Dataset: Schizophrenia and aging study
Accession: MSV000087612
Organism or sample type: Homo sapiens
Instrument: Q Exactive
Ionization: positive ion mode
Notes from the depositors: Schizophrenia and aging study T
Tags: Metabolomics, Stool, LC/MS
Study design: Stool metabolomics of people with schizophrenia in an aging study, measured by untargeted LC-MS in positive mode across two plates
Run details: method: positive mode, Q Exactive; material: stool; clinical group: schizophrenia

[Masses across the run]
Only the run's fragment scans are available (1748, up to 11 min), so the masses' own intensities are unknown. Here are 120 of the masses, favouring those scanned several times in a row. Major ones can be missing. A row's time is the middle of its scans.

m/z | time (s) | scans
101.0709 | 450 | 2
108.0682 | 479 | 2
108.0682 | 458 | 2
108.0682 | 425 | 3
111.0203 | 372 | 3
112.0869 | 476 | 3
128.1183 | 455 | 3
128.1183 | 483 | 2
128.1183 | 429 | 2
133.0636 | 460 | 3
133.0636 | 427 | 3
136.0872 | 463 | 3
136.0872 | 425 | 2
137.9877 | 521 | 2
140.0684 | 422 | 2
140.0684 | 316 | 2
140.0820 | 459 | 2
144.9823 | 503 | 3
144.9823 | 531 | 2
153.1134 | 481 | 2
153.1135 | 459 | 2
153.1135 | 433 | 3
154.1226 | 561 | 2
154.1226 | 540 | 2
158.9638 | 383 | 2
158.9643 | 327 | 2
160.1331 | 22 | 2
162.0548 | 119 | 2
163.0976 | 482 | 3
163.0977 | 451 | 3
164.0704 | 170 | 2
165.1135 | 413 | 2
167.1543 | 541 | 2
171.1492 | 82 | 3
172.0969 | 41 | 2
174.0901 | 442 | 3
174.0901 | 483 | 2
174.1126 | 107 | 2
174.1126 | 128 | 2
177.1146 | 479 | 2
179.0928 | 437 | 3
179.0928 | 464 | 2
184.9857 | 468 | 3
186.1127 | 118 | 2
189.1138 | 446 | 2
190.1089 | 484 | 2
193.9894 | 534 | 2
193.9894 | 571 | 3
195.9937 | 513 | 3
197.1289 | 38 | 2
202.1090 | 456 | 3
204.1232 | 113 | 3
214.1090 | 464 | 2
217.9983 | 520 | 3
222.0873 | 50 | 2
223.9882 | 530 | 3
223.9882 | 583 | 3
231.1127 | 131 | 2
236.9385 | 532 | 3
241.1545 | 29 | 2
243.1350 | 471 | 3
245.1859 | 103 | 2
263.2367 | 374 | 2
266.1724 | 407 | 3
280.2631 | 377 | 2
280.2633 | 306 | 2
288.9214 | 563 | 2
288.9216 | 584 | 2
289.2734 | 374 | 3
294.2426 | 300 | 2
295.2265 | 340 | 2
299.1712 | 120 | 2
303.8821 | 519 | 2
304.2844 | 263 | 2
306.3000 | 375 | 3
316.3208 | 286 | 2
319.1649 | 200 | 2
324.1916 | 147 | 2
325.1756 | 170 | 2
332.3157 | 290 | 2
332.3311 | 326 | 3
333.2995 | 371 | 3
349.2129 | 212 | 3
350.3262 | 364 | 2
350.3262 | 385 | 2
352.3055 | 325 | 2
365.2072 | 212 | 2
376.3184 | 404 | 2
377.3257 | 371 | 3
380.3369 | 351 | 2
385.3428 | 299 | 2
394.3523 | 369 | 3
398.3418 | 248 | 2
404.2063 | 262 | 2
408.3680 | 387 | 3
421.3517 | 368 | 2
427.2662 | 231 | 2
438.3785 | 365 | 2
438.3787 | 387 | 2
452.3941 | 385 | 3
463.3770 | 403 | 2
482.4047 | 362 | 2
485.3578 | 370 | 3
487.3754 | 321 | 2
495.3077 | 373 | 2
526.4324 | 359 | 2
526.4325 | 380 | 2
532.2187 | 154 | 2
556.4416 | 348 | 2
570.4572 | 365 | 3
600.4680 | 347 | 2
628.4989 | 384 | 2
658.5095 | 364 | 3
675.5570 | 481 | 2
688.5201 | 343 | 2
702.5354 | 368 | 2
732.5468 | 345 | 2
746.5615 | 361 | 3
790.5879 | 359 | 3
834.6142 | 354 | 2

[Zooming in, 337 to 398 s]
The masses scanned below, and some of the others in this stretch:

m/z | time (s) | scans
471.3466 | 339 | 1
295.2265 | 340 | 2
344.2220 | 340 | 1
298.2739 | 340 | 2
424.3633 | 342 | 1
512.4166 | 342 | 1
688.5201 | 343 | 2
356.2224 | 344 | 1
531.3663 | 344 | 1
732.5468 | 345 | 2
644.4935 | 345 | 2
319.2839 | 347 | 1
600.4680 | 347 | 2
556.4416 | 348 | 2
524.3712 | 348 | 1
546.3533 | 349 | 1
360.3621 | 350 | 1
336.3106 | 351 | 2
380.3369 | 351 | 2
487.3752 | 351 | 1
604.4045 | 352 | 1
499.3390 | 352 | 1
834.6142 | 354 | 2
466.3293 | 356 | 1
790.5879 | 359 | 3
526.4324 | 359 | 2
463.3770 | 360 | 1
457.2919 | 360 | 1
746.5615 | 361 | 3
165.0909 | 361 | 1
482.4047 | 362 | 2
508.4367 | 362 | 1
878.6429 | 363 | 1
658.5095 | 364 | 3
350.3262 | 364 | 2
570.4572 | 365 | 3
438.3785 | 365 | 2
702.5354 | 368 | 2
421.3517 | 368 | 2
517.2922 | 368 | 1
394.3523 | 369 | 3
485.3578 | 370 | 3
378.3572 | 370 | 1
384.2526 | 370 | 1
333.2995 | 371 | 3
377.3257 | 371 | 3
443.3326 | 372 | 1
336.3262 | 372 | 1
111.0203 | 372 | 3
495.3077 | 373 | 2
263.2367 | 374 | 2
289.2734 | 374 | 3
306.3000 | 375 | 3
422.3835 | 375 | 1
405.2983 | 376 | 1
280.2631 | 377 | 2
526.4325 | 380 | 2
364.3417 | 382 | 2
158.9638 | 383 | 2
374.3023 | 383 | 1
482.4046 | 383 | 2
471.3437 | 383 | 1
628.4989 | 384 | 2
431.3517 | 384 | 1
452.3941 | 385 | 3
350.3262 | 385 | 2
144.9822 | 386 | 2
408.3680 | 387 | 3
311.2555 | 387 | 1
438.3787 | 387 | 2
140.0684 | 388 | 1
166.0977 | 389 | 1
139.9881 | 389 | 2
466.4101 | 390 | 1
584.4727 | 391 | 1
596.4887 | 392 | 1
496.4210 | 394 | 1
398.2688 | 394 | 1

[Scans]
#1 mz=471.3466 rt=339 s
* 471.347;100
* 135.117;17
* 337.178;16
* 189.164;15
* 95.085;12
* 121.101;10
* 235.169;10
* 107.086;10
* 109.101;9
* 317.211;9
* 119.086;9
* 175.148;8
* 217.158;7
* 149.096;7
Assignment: Likely enoxolone, CC1(C(=O)O)CCC2(C)CCC3(C)C(=CC(=O)C4C5(C)CCC(O)C(C)(C)C5CCC43C)C2C1 (C30H46O4, [M+H]+). (p = 0.78). Likely class: Prenol lipids.
Peak assignments:
  m/z 95.085 C7H11+
  m/z 107.086 C8H11+
  m/z 109.101 C8H13+
  m/z 119.086 C9H11+
  m/z 121.101 C9H13+
  m/z 135.117 C10H15+
  m/z 149.096 C10H13O+
  m/z 175.148 C13H19+
  m/z 189.164 C14H21+
  m/z 217.158 C15H21O+
  m/z 235.169 C15H23O2+
  m/z 317.211 C20H29O3+
  m/z 471.347 C30H47O4+ precursor
Ranked candidates for C30H46O4 [M+H]+:
  enoxolone, CC1(C(=O)O)CCC2(C)CCC3(C)C(=CC(=O)C4C5(C)CCC(O)C(C)(C)C5CCC43C)C2C1 0.78
  CC1(C(=O)O)CCC2(C)CCC3(C)C(C(=O)C=C4C5(C)CCC(O)C(C)(C)C5CCC43C)C2C1 0.04
  none of these 0.18

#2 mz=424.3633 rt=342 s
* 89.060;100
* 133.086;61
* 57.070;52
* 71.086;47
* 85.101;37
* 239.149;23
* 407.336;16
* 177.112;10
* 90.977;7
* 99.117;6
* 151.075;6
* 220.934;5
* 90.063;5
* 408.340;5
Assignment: [M+NH4]+ of C22H46O6; a weak lead is Laureth-5, CCCCCCCCCCCCOCCOCCOCCOCCOCCO or something close to it. (p = 0.68). Likely class: Organooxygen compounds.
Peak assignments:
  m/z 57.070 C4H9+
  m/z 71.086 C5H11+
  m/z 85.101 C6H13+
  m/z 99.117 C7H15+
  m/z 151.075 C9H11O2+
  m/z 239.149 C10H23O6+
  m/z 407.336 C22H47O6+

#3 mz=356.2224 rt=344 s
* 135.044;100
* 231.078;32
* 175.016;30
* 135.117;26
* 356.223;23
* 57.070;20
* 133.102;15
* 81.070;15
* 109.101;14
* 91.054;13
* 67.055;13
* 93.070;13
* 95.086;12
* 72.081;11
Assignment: Best ion formula, uncertain: C22H30NO3+. (p = 0.87). Likely class: Benzodioxoles. A better scan would help confirm this.
Peak assignments:
  m/z 57.070 C4H9+
  m/z 67.055 C5H7+
  m/z 72.081 C4H10N+
  m/z 81.070 C6H9+
  m/z 91.054 C7H7+
  m/z 93.070 C7H9+
  m/z 95.086 C7H11+
  m/z 109.101 C8H13+
  m/z 133.102 C10H13+
  m/z 135.044 C8H7O2+
  m/z 135.117 C10H15+
  m/z 356.223 C22H30NO3+ precursor

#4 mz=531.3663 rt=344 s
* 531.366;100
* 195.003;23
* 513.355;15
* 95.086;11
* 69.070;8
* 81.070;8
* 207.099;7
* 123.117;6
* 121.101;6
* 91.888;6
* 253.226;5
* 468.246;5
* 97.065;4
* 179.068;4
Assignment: Best ion formula, uncertain: C30H52NaO6+. A better scan would help confirm this. (p = 0.74).
Peak assignments:
  m/z 69.070 C5H9+
  m/z 81.070 C6H9+
  m/z 95.086 C7H11+
  m/z 97.065 C6H9O+
  m/z 121.101 C9H13+
  m/z 123.117 C9H15+
  m/z 179.068 C8H12NaO3+
  m/z 207.099 C10H16NaO3+
  m/z 513.355 C30H50NaO5+
  m/z 531.366 C30H52NaO6+ precursor

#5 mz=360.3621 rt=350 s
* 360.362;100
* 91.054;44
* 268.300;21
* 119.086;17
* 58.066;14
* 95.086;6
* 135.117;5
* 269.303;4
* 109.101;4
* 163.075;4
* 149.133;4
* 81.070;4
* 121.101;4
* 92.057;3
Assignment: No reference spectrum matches. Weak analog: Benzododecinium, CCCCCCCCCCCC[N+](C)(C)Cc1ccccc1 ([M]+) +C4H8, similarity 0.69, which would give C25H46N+. Formula candidates: C25H46N+ 0.82. Under C25H46N+: fragment formulas: 268.300 C18H38N+, 149.133 C11H17+, 135.117 C10H15+, 121.101 C9H13+, 119.086 C9H11+, 109.101 C8H13+, 95.086 C7H11+, 91.054 C7H7+, 81.070 C6H9+, 58.066 C3H8N+.

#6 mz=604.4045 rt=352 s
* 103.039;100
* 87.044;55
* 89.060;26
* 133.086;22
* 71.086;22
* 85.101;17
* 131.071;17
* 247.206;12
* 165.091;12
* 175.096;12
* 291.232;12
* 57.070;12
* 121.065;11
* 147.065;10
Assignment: [M+NH4]+ of C31H54O10; a weak lead is CCCCCCCCCc1ccc(OCCOCCOCCOCCOCCOCCOCCOCC(=O)O)cc1 or something close to it. (p = 0.52). Likely class: Phenol ethers.
Peak assignments:
  m/z 57.070 C4H9+
  m/z 71.086 C5H11+
  m/z 85.101 C6H13+
  m/z 87.044 C4H7O2+
  m/z 89.060 C4H9O2+
  m/z 103.039 C4H7O3+
  m/z 121.065 C8H9O+
  m/z 131.071 C6H11O3+
  m/z 133.086 C6H13O3+
  m/z 147.065 C6H11O4+
  m/z 165.091 C10H13O2+
  m/z 175.096 C8H15O4+
  m/z 247.206 C17H27O+
  m/z 291.232 C19H31O2+
Ranked candidates for C31H54O10 [M+NH4]+:
  CCCCCCCCCc1ccc(OCCOCCOCCOCCOCCOCCOCCOCC(=O)O)cc1 0.39
  CCC(C)CCC(CC)c1ccc(OCCOCCOCCOCCOCCOCCOCCOCC(=O)O)cc1 0.05
  CCCCCCC(C)(C)c1ccc(OCCOCCOCCOCCOCCOCCOCCOCC(=O)O)cc1 (in silico) 0.03
  none of these 0.53

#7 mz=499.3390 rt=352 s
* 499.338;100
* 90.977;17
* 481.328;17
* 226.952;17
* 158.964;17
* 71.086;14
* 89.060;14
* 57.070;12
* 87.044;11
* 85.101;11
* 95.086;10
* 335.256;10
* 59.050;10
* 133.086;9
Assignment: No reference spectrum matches. No formula scored well. Mass differences fit H2O to 481.328. By mass alone: 133.086 C6H13O3+, 95.086 C7H11+, 89.060 C4H9O2+, 87.044 C4H7O2+, 85.101 C6H13+, 71.086 C5H11+, 59.050 C3H7O+, 57.070 C4H9+. Commonly read as 133.086 (polyethylene glycol unit), 89.060 (polyethylene glycol unit), though other structures fit.

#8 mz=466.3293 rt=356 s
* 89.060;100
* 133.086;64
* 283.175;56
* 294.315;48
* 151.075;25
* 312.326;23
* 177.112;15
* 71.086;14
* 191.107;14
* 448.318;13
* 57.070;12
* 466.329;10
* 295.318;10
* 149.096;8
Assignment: A weak lead: LPE O-18:1, C23H48NO6P, [M+H]+. (p = 0.61).
Peak assignments:
  m/z 57.070 C4H9+
  m/z 71.086 C5H11+
  m/z 149.096 C10H13O+
  m/z 151.075 C9H11O2+
  m/z 191.107 C12H15O2+
  m/z 294.315 C20H40N+
  m/z 312.326 C20H42NO+
  m/z 448.318 C23H47NO5P+
  m/z 466.329 C23H49NO6P+ precursor

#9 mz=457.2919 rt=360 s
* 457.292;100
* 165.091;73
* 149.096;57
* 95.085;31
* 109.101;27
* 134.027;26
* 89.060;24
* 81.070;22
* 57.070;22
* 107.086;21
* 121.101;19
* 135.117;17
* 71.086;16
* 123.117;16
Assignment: Ion C26H42NaO5+, likely [M+Na]+ of C26H42O5; structure open. A better scan would help confirm this. (p = 0.71).
Peak assignments:
  m/z 57.070 C4H9+
  m/z 71.086 C5H11+
  m/z 81.070 C6H9+
  m/z 95.085 C7H11+
  m/z 107.086 C8H11+
  m/z 109.101 C8H13+
  m/z 121.101 C9H13+
  m/z 123.117 C9H15+
  m/z 135.117 C10H15+
  m/z 149.096 C10H13O+
  m/z 165.091 C10H13O2+
  m/z 457.292 C26H42NaO5+ precursor

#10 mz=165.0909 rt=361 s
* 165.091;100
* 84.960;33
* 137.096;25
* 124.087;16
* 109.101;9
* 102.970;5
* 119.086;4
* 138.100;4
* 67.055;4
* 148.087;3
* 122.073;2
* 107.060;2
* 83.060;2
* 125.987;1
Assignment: The ion is C10H13O2+. May be an in-source fragment.

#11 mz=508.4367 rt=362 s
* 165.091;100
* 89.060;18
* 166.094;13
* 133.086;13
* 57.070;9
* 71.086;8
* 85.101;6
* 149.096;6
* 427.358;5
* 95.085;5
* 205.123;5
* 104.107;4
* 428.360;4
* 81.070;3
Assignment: Best ion formula, uncertain: C31H58NO4+. (p = 0.51).
Peak assignments:
  m/z 57.070 C4H9+
  m/z 71.086 C5H11+
  m/z 85.101 C6H13+
  m/z 95.085 C7H11+
  m/z 149.096 C10H13O+
  m/z 165.091 C10H13O2+
  m/z 205.123 C13H17O2+
  m/z 427.358 C29H47O2+

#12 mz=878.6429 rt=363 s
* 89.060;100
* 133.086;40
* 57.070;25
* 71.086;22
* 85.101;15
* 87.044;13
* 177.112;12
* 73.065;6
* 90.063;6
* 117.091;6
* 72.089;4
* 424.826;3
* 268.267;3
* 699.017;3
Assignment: [M+NH4]+ of C43H88O16; a weak lead is CCCCCCCCCCCCCOCCOCCOCCOCCOCCOCCOCCOCCOCCOCCOCCOCCOCCOCCOCCO or something close to it. (p = 0.51).
Peak assignments:
  m/z 57.070 C4H9+
  m/z 71.086 C5H11+
  m/z 73.065 C4H9O+
  m/z 85.101 C6H13+
  m/z 87.044 C4H7O2+
  m/z 89.060 C4H9O2+
  m/z 117.091 C6H13O2+
  m/z 133.086 C6H13O3+
  m/z 177.112 C8H17O4+
Ranked candidates for C43H88O16 [M+NH4]+:
  CCCCCCCCCCCCCOCCOCCOCCOCCOCCOCCOCCOCCOCCOCCOCCOCCOCCOCCOCCO 0.28
  CC(C)CCCCCCCCCCOCCOCCOCCOCCOCCOCCOCCOCCOCCOCCOCCOCCOCCOCCOCCO 0.07
  none of these 0.65

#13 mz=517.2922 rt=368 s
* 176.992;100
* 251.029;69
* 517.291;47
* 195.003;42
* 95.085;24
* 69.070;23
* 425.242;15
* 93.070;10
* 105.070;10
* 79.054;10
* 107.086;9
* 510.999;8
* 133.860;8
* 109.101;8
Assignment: A weak lead: LPG O-18:2, C24H47O8P, [M+Na]+. (p = 0.61).
Peak assignments:
  m/z 69.070 C5H9+
  m/z 79.054 C6H7+
  m/z 93.070 C7H9+
  m/z 95.085 C7H11+
  m/z 105.070 C8H9+
  m/z 107.086 C8H11+
  m/z 109.101 C8H13+
  m/z 176.992 C3H7NaO5P+
  m/z 195.003 C3H9NaO6P+
  m/z 251.029 C6H13NaO7P+
  m/z 425.242 C21H39NaO5P+
  m/z 517.291 C24H47NaO8P+ precursor

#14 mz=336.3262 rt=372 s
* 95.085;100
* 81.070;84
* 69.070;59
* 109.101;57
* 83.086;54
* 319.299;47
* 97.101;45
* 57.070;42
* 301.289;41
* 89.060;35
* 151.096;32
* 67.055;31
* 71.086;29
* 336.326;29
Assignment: A weak lead: FA 22:2 amide, C22H41NO, [M+H]+. (p = 0.91).
Peak assignments:
  m/z 57.070 C4H9+
  m/z 67.055 C5H7+
  m/z 69.070 C5H9+
  m/z 71.086 C5H11+
  m/z 81.070 C6H9+
  m/z 83.086 C6H11+
  m/z 95.085 C7H11+
  m/z 97.101 C7H13+
  m/z 109.101 C8H13+
  m/z 301.289 C22H37+
  m/z 319.299 C22H39O+
  m/z 336.326 C22H42NO+ precursor

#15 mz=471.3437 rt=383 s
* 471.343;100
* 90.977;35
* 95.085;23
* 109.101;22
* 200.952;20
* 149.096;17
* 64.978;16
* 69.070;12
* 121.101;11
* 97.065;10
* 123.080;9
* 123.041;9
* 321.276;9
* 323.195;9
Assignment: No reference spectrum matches. No formula scored well. By mass alone: 149.096 C10H13O+, 123.080 C8H11O+, 121.101 C9H13+, 109.101 C8H13+, 97.065 C6H9O+, 95.085 C7H11+, 69.070 C5H9+.

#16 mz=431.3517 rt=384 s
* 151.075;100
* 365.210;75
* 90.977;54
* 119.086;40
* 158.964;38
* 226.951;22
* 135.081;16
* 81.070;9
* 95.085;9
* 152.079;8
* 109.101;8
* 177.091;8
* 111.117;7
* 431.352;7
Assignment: Ion C28H47O3+, likely [M+H]+ of C28H46O3; structure open. Much of the strong signal is not assigned to this ion.

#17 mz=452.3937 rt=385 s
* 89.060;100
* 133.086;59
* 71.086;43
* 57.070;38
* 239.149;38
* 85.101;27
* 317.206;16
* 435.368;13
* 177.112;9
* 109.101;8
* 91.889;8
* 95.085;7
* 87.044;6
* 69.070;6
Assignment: [M+NH4]+ of C24H50O6; a weak lead is CCCCCCCCCCCCCCOCCOCCOCCOCCOCCO or something close to it. (p = 0.53). Likely class: Organooxygen compounds.
Peak assignments:
  m/z 57.070 C4H9+
  m/z 69.070 C5H9+
  m/z 71.086 C5H11+
  m/z 85.101 C6H13+
  m/z 87.044 C4H7O2+
  m/z 95.085 C7H11+
  m/z 109.101 C8H13+
  m/z 239.149 C10H23O6+
  m/z 435.368 C24H51O6+

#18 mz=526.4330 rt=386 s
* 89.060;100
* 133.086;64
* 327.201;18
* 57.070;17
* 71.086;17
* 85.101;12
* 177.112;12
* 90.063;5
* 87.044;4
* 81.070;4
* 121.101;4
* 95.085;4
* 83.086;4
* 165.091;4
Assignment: [M+NH4]+ of C27H56O8; a weak lead is CCCCCCCCCCCCCOCCOCCOCCOCCOCCOCCOCCO or something close to it. (p = 0.67). Likely class: Organooxygen compounds.
Peak assignments:
  m/z 57.070 C4H9+
  m/z 71.086 C5H11+
  m/z 81.070 C6H9+
  m/z 85.101 C6H13+
  m/z 87.044 C4H7O2+
  m/z 327.201 C14H31O8+

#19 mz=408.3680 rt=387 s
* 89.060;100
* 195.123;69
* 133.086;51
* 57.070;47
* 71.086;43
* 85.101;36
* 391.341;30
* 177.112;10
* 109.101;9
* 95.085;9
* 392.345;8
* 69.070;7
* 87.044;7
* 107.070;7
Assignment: [M+NH4]+ of C22H46O5; a weak lead is 2-[2-[2-(2-tetradecoxyethoxy)ethoxy]ethoxy]ethanol, CCCCCCCCCCCCCCOCCOCCOCCOCCO or something close to it. (p = 0.67). Likely class: Organooxygen compounds.
Peak assignments:
  m/z 57.070 C4H9+
  m/z 69.070 C5H9+
  m/z 71.086 C5H11+
  m/z 85.101 C6H13+
  m/z 87.044 C4H7O2+
  m/z 95.085 C7H11+
  m/z 107.070 C4H11O3+
  m/z 109.101 C8H13+
  m/z 195.123 C8H19O5+
  m/z 391.341 C22H47O5+

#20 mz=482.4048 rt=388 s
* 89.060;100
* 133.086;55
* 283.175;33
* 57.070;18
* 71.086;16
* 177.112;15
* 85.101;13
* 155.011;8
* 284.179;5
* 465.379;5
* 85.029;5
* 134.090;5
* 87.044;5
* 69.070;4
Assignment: Ion C25H56NO7+, likely [M+NH4]+ of C25H52O7; structure open. (p = 0.90). Likely class: Organooxygen compounds.
Peak assignments:
  m/z 57.070 C4H9+
  m/z 69.070 C5H9+
  m/z 71.086 C5H11+
  m/z 85.029 C4H5O2+
  m/z 85.101 C6H13+
  m/z 87.044 C4H7O2+
  m/z 283.175 C12H27O7+
  m/z 465.379 C25H53O7+
Ranked candidates for C25H52O7 [M+NH4]+:
  CCCCCCCCCCCCCOCCOCCOCCOCCOCCOCCO 0.21
  CCCCCCCCCCCC(C)OCCOCCOCCOCCOCCOCCO (in silico) 0.12
  CC(C)CCCCCCCCCCOCCOCCOCCOCCOCCOCCO 0.03
  none of these 0.64

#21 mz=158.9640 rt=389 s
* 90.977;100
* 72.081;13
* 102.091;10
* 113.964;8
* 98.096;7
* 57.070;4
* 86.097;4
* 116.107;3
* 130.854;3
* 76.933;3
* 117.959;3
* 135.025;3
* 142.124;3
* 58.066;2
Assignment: Likely salt cluster ion. A better scan would help confirm this. (p = 0.78)

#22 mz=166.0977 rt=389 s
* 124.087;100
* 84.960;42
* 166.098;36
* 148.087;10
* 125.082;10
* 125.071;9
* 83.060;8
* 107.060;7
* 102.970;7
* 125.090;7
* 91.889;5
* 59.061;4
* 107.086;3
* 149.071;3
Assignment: Ion C8H12N3O+, likely [M+H]+ of C8H11N3O; structure open. (p = 0.86).
Peak assignments:
  m/z 59.061 C2H7N2+
  m/z 83.060 C4H7N2+
  m/z 107.060 C6H7N2+
  m/z 124.087 C6H10N3+
  m/z 125.071 C6H9N2O+
  m/z 148.087 C8H10N3+
  m/z 166.098 C8H12N3O+ precursor
Ranked candidates for C8H11N3O [M+H]+:
  N-(2,4-diaminophenyl)acetamide, CC(=O)Nc1ccc(N)cc1N 0.08
  CC(=O)Nc1cnc(C)nc1C (in silico) 0.05
  N-(2,5-dimethylpyrimidin-4-yl)acetamide, CC(=O)Nc1nc(C)ncc1C (in silico) 0.03
  none of these 0.84

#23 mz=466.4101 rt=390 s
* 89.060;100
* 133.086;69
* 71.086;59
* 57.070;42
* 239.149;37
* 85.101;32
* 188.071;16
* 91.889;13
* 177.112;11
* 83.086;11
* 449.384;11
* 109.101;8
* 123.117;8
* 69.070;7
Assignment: [M+NH4]+ of C25H52O6; a weak lead is CCCCCCCCCCCCCCCOCCOCCOCCOCCOCCO or something close to it. (p = 0.53). Likely class: Organooxygen compounds.
Peak assignments:
  m/z 57.070 C4H9+
  m/z 69.070 C5H9+
  m/z 71.086 C5H11+
  m/z 83.086 C6H11+
  m/z 85.101 C6H13+
  m/z 109.101 C8H13+
  m/z 123.117 C9H15+
  m/z 239.149 C10H23O6+
  m/z 449.384 C25H53O6+

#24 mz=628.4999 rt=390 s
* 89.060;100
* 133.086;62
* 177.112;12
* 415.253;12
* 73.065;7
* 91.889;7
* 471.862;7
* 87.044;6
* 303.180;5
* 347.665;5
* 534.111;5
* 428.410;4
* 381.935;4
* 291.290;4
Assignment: [M+NH4]+ of C32H66O10; a weak lead is CCCCCCCCCCCCCCOCCOCCOCCOCCOCCOCCOCCOCCOCCO or something close to it. (p = 0.64). Likely class: Organooxygen compounds.
Peak assignments:
  m/z 73.065 C4H9O+
  m/z 87.044 C4H7O2+
  m/z 89.060 C4H9O2+
  m/z 133.086 C6H13O3+
  m/z 177.112 C8H17O4+
  m/z 303.180 C15H27O6+
  m/z 415.253 C18H39O10+

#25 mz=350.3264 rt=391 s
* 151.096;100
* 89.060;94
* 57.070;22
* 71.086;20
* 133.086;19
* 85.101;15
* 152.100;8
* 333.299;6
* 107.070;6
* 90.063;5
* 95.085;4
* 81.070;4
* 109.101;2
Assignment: [M+NH4]+ of C19H40O4; a weak lead is 2-[2-(2-tridecoxyethoxy)ethoxy]ethanol, CCCCCCCCCCCCCOCCOCCOCCO or something close to it. (p = 0.59). Likely class: Organooxygen compounds.
Peak assignments:
  m/z 57.070 C4H9+
  m/z 71.086 C5H11+
  m/z 85.101 C6H13+
  m/z 95.085 C7H11+
  m/z 107.070 C4H11O3+
  m/z 151.096 C6H15O4+
  m/z 333.299 C19H41O4+

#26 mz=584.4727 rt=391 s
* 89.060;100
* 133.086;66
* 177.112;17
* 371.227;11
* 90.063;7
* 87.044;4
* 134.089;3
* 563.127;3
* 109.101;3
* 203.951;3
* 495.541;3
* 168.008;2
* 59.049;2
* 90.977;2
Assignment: [M+NH4]+ of C30H62O9; a weak lead is CCCCCCCCCCCCCCOCCOCCOCCOCCOCCOCCOCCOCCO or something close to it. (p = 0.59). Likely class: Organooxygen compounds.
Peak assignments:
  m/z 87.044 C4H7O2+
  m/z 89.060 C4H9O2+
  m/z 133.086 C6H13O3+
  m/z 177.112 C8H17O4+
  m/z 371.227 C16H35O9+

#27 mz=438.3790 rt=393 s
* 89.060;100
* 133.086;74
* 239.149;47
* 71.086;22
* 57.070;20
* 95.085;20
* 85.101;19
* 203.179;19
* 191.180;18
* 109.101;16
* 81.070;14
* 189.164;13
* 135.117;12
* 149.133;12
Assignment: Best ion formula, uncertain: C23H52NO6+. (p = 0.58).
Peak assignments:
  m/z 57.070 C4H9+
  m/z 71.086 C5H11+
  m/z 81.070 C6H9+
  m/z 85.101 C6H13+
  m/z 95.085 C7H11+
  m/z 109.101 C8H13+
  m/z 135.117 C10H15+
  m/z 149.133 C11H17+
  m/z 189.164 C14H21+
  m/z 191.180 C14H23+
  m/z 203.179 C15H23+
  m/z 239.149 C10H23O6+
Ranked candidates for C23H48O6 [M+NH4]+:
  2-[2-[2-[2-(2-tridecoxyethoxy)ethoxy]ethoxy]ethoxy]ethanol, CCCCCCCCCCCCCOCCOCCOCCOCCOCCO 0.33
  CCCCCCCCC(CCCC)OCCOCCOCCOCCOCCO 0.04
  none of these 0.63

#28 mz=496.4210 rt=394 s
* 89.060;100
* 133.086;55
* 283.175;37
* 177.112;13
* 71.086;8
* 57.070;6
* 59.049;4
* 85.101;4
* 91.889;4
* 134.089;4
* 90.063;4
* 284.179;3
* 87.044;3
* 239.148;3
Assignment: Ion C26H58NO7+, likely [M+NH4]+ of C26H54O7; structure open. (p = 0.89).
Peak assignments:
  m/z 57.070 C4H9+
  m/z 59.049 C3H7O+
  m/z 71.086 C5H11+
  m/z 85.101 C6H13+
  m/z 283.175 C12H27O7+

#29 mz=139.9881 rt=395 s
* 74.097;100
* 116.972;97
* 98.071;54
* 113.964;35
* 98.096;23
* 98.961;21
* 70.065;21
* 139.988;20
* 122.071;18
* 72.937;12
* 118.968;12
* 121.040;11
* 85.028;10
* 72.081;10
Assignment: Likely inorganic or metal-containing ion. A better scan would help confirm this. (p = 0.78)

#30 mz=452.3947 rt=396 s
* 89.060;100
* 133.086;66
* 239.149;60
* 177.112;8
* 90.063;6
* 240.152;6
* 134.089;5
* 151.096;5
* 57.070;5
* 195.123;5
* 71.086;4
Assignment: [M+NH4]+ of C24H50O6; probably CCCCCCCCCCCCCCOCCOCCOCCOCCOCCO or a near isomer. (p = 0.74). Likely class: Organooxygen compounds.
Peak assignments:
  m/z 57.070 C4H9+
  m/z 71.086 C5H11+
  m/z 151.096 C6H15O4+
  m/z 195.123 C8H19O5+
  m/z 239.149 C10H23O6+

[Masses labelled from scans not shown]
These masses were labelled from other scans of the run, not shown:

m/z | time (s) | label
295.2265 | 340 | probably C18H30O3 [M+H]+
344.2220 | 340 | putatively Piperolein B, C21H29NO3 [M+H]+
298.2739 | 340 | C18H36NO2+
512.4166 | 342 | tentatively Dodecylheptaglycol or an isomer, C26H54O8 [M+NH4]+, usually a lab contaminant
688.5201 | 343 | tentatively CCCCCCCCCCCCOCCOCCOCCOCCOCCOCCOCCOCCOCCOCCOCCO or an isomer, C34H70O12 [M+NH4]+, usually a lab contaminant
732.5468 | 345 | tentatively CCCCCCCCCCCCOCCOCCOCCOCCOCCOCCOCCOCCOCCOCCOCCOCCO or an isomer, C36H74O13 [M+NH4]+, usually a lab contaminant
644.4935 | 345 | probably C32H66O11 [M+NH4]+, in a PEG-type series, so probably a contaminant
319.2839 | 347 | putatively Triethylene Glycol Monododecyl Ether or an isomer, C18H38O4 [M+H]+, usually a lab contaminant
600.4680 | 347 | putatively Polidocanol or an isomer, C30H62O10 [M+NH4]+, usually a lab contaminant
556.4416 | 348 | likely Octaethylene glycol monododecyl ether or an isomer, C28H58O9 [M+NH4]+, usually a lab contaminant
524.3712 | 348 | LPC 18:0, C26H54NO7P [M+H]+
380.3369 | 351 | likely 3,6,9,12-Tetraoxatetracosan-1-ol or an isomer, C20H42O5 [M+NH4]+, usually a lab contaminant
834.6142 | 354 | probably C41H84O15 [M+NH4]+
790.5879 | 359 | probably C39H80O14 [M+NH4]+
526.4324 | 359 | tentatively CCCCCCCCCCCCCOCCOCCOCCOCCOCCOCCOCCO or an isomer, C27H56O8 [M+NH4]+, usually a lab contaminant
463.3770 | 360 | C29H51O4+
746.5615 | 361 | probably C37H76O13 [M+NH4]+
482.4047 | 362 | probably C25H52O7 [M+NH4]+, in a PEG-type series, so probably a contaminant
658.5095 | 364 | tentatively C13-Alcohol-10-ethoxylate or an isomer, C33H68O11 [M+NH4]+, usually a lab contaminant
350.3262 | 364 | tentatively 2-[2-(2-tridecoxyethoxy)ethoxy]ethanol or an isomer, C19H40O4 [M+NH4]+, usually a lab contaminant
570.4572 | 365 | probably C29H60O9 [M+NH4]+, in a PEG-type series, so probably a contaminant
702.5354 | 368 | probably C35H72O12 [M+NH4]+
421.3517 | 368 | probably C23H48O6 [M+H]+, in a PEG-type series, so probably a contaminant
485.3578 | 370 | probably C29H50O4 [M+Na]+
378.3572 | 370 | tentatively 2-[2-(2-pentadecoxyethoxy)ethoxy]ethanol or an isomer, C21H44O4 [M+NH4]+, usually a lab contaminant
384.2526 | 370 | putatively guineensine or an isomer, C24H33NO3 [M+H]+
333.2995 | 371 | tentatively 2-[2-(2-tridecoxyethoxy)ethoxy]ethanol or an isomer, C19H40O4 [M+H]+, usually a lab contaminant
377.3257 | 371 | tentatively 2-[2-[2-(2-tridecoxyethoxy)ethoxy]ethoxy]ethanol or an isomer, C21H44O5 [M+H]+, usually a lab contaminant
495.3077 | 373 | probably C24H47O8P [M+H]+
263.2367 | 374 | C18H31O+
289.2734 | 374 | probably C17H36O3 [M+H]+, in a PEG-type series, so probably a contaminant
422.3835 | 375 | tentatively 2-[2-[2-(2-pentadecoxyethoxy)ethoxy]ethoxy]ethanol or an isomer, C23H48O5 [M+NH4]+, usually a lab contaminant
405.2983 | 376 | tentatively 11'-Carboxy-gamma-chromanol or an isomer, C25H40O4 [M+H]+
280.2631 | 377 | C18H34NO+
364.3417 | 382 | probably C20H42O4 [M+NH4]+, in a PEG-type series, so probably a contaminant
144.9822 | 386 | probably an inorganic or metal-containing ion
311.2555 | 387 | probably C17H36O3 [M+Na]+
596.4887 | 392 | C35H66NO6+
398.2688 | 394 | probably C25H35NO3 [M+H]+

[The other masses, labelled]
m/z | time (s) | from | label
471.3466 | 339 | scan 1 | likely enoxolone, C30H46O4 [M+H]+
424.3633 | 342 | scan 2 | tentatively Laureth-5 or an isomer, C22H46O6 [M+NH4]+, usually a lab contaminant
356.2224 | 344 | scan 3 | tentatively C22H30NO3+
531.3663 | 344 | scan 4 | tentatively C30H52NaO6+
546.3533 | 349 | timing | probably [M+Na]+ of the molecule that gives 524.3712 (LPC 18:0)
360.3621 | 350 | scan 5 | unassigned
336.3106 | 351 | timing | probably [M+NH4]+ of the molecule that gives 319.2839 (putatively Triethylene Glycol Monododecyl Ether or an isomer), usually a lab contaminant
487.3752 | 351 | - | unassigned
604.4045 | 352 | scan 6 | tentatively CCCCCCCCCc1ccc(OCCOCCOCCOCCOCCOCCOCCOCC(=O)O)cc1 or an isomer, C31H54O10 [M+NH4]+, usually a lab contaminant
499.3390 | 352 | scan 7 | unassigned
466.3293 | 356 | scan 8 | tentatively LPE O-18:1, C23H48NO6P [M+H]+
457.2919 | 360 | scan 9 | probably C26H42O5 [M+Na]+
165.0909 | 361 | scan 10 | probably C10H13O2+
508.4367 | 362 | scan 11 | tentatively C31H58NO4+
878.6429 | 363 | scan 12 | tentatively CCCCCCCCCCCCCOCCOCCOCCOCCOCCOCCOCCOCCOCCOCCOCCOCCOCCOCCOCCO or an isomer, C43H88O16 [M+NH4]+, usually a lab contaminant
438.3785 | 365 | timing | probably [M+NH4]+ of the molecule that gives 421.3517 (C23H48O6), in a PEG-type series, so probably a contaminant
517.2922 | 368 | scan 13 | tentatively LPG O-18:2, C24H47O8P [M+Na]+
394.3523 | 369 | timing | probably [M+NH4]+ of the molecule that gives 377.3257 (C21H44O5), usually a lab contaminant
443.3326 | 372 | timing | probably [M+Na]+ of the molecule that gives 421.3517 (C23H48O6), in a PEG-type series, so probably a contaminant
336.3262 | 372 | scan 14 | tentatively FA 22:2 amide, C22H41NO [M+H]+, usually a lab contaminant
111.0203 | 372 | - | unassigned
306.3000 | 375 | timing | probably [M+NH4]+ of the molecule that gives 289.2734 (C17H36O3), in a PEG-type series, so probably a contaminant
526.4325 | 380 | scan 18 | tentatively CCCCCCCCCCCCCOCCOCCOCCOCCOCCOCCOCCO or an isomer, C27H56O8 [M+NH4]+, usually a lab contaminant
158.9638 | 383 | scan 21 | probably a salt cluster ion
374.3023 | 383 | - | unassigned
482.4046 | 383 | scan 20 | probably C25H52O7 [M+NH4]+, in a PEG-type series, so probably a contaminant
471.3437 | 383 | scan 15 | unassigned
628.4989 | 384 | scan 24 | tentatively CCCCCCCCCCCCCCOCCOCCOCCOCCOCCOCCOCCOCCOCCO or an isomer, C32H66O10 [M+NH4]+, usually a lab contaminant
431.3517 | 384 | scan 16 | probably C28H46O3 [M+H]+ (the spectrum may be mixed)
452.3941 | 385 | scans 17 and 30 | likely CCCCCCCCCCCCCCOCCOCCOCCOCCOCCO or an isomer, C24H50O6 [M+NH4]+, usually a lab contaminant
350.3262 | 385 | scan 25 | tentatively 2-[2-(2-tridecoxyethoxy)ethoxy]ethanol or an isomer, C19H40O4 [M+NH4]+, usually a lab contaminant
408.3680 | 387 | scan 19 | tentatively 2-[2-[2-(2-tetradecoxyethoxy)ethoxy]ethoxy]ethanol or an isomer, C22H46O5 [M+NH4]+, usually a lab contaminant
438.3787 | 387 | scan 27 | tentatively C23H52NO6+, in a PEG-type series, so probably a contaminant
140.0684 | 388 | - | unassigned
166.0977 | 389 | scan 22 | probably C8H11N3O [M+H]+
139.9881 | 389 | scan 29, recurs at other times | probably an inorganic or metal-containing ion (perhaps background, or a peak's tail)
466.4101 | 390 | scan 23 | tentatively CCCCCCCCCCCCCCCOCCOCCOCCOCCOCCO or an isomer, C25H52O6 [M+NH4]+, usually a lab contaminant
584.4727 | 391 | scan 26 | tentatively CCCCCCCCCCCCCCOCCOCCOCCOCCOCCOCCOCCOCCO or an isomer, C30H62O9 [M+NH4]+, usually a lab contaminant
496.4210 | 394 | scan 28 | probably C26H54O7 [M+NH4]+, in a PEG-type series, so probably a contaminant

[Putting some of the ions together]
- At 347 s, 2 masses probably come from one molecule, putatively Triethylene Glycol Monododecyl Ether or an isomer (C18H38O4), usually a lab contaminant: 319.2839 [M+H]+ and 336.3106 [M+NH4]+.
- At 348 s, 2 masses probably come from one molecule, LPC 18:0 (C26H54NO7P): 524.3712 [M+H]+ and 546.3533 [M+Na]+.
- At 368 s, 3 masses probably come from one molecule, C23H48O6, in a PEG-type series, so probably a contaminant: 421.3517 [M+H]+, 443.3326 [M+Na]+ and 438.3785 [M+NH4]+.
- At 371 s, 2 masses probably come from one molecule, tentatively 2-[2-[2-(2-tridecoxyethoxy)ethoxy]ethoxy]ethanol or an isomer (C21H44O5), usually a lab contaminant: 377.3257 [M+H]+ and 394.3523 [M+NH4]+.
- At 374 s, 2 masses probably come from one molecule, C17H36O3, in a PEG-type series, so probably a contaminant: 289.2734 [M+H]+ and 306.3000 [M+NH4]+.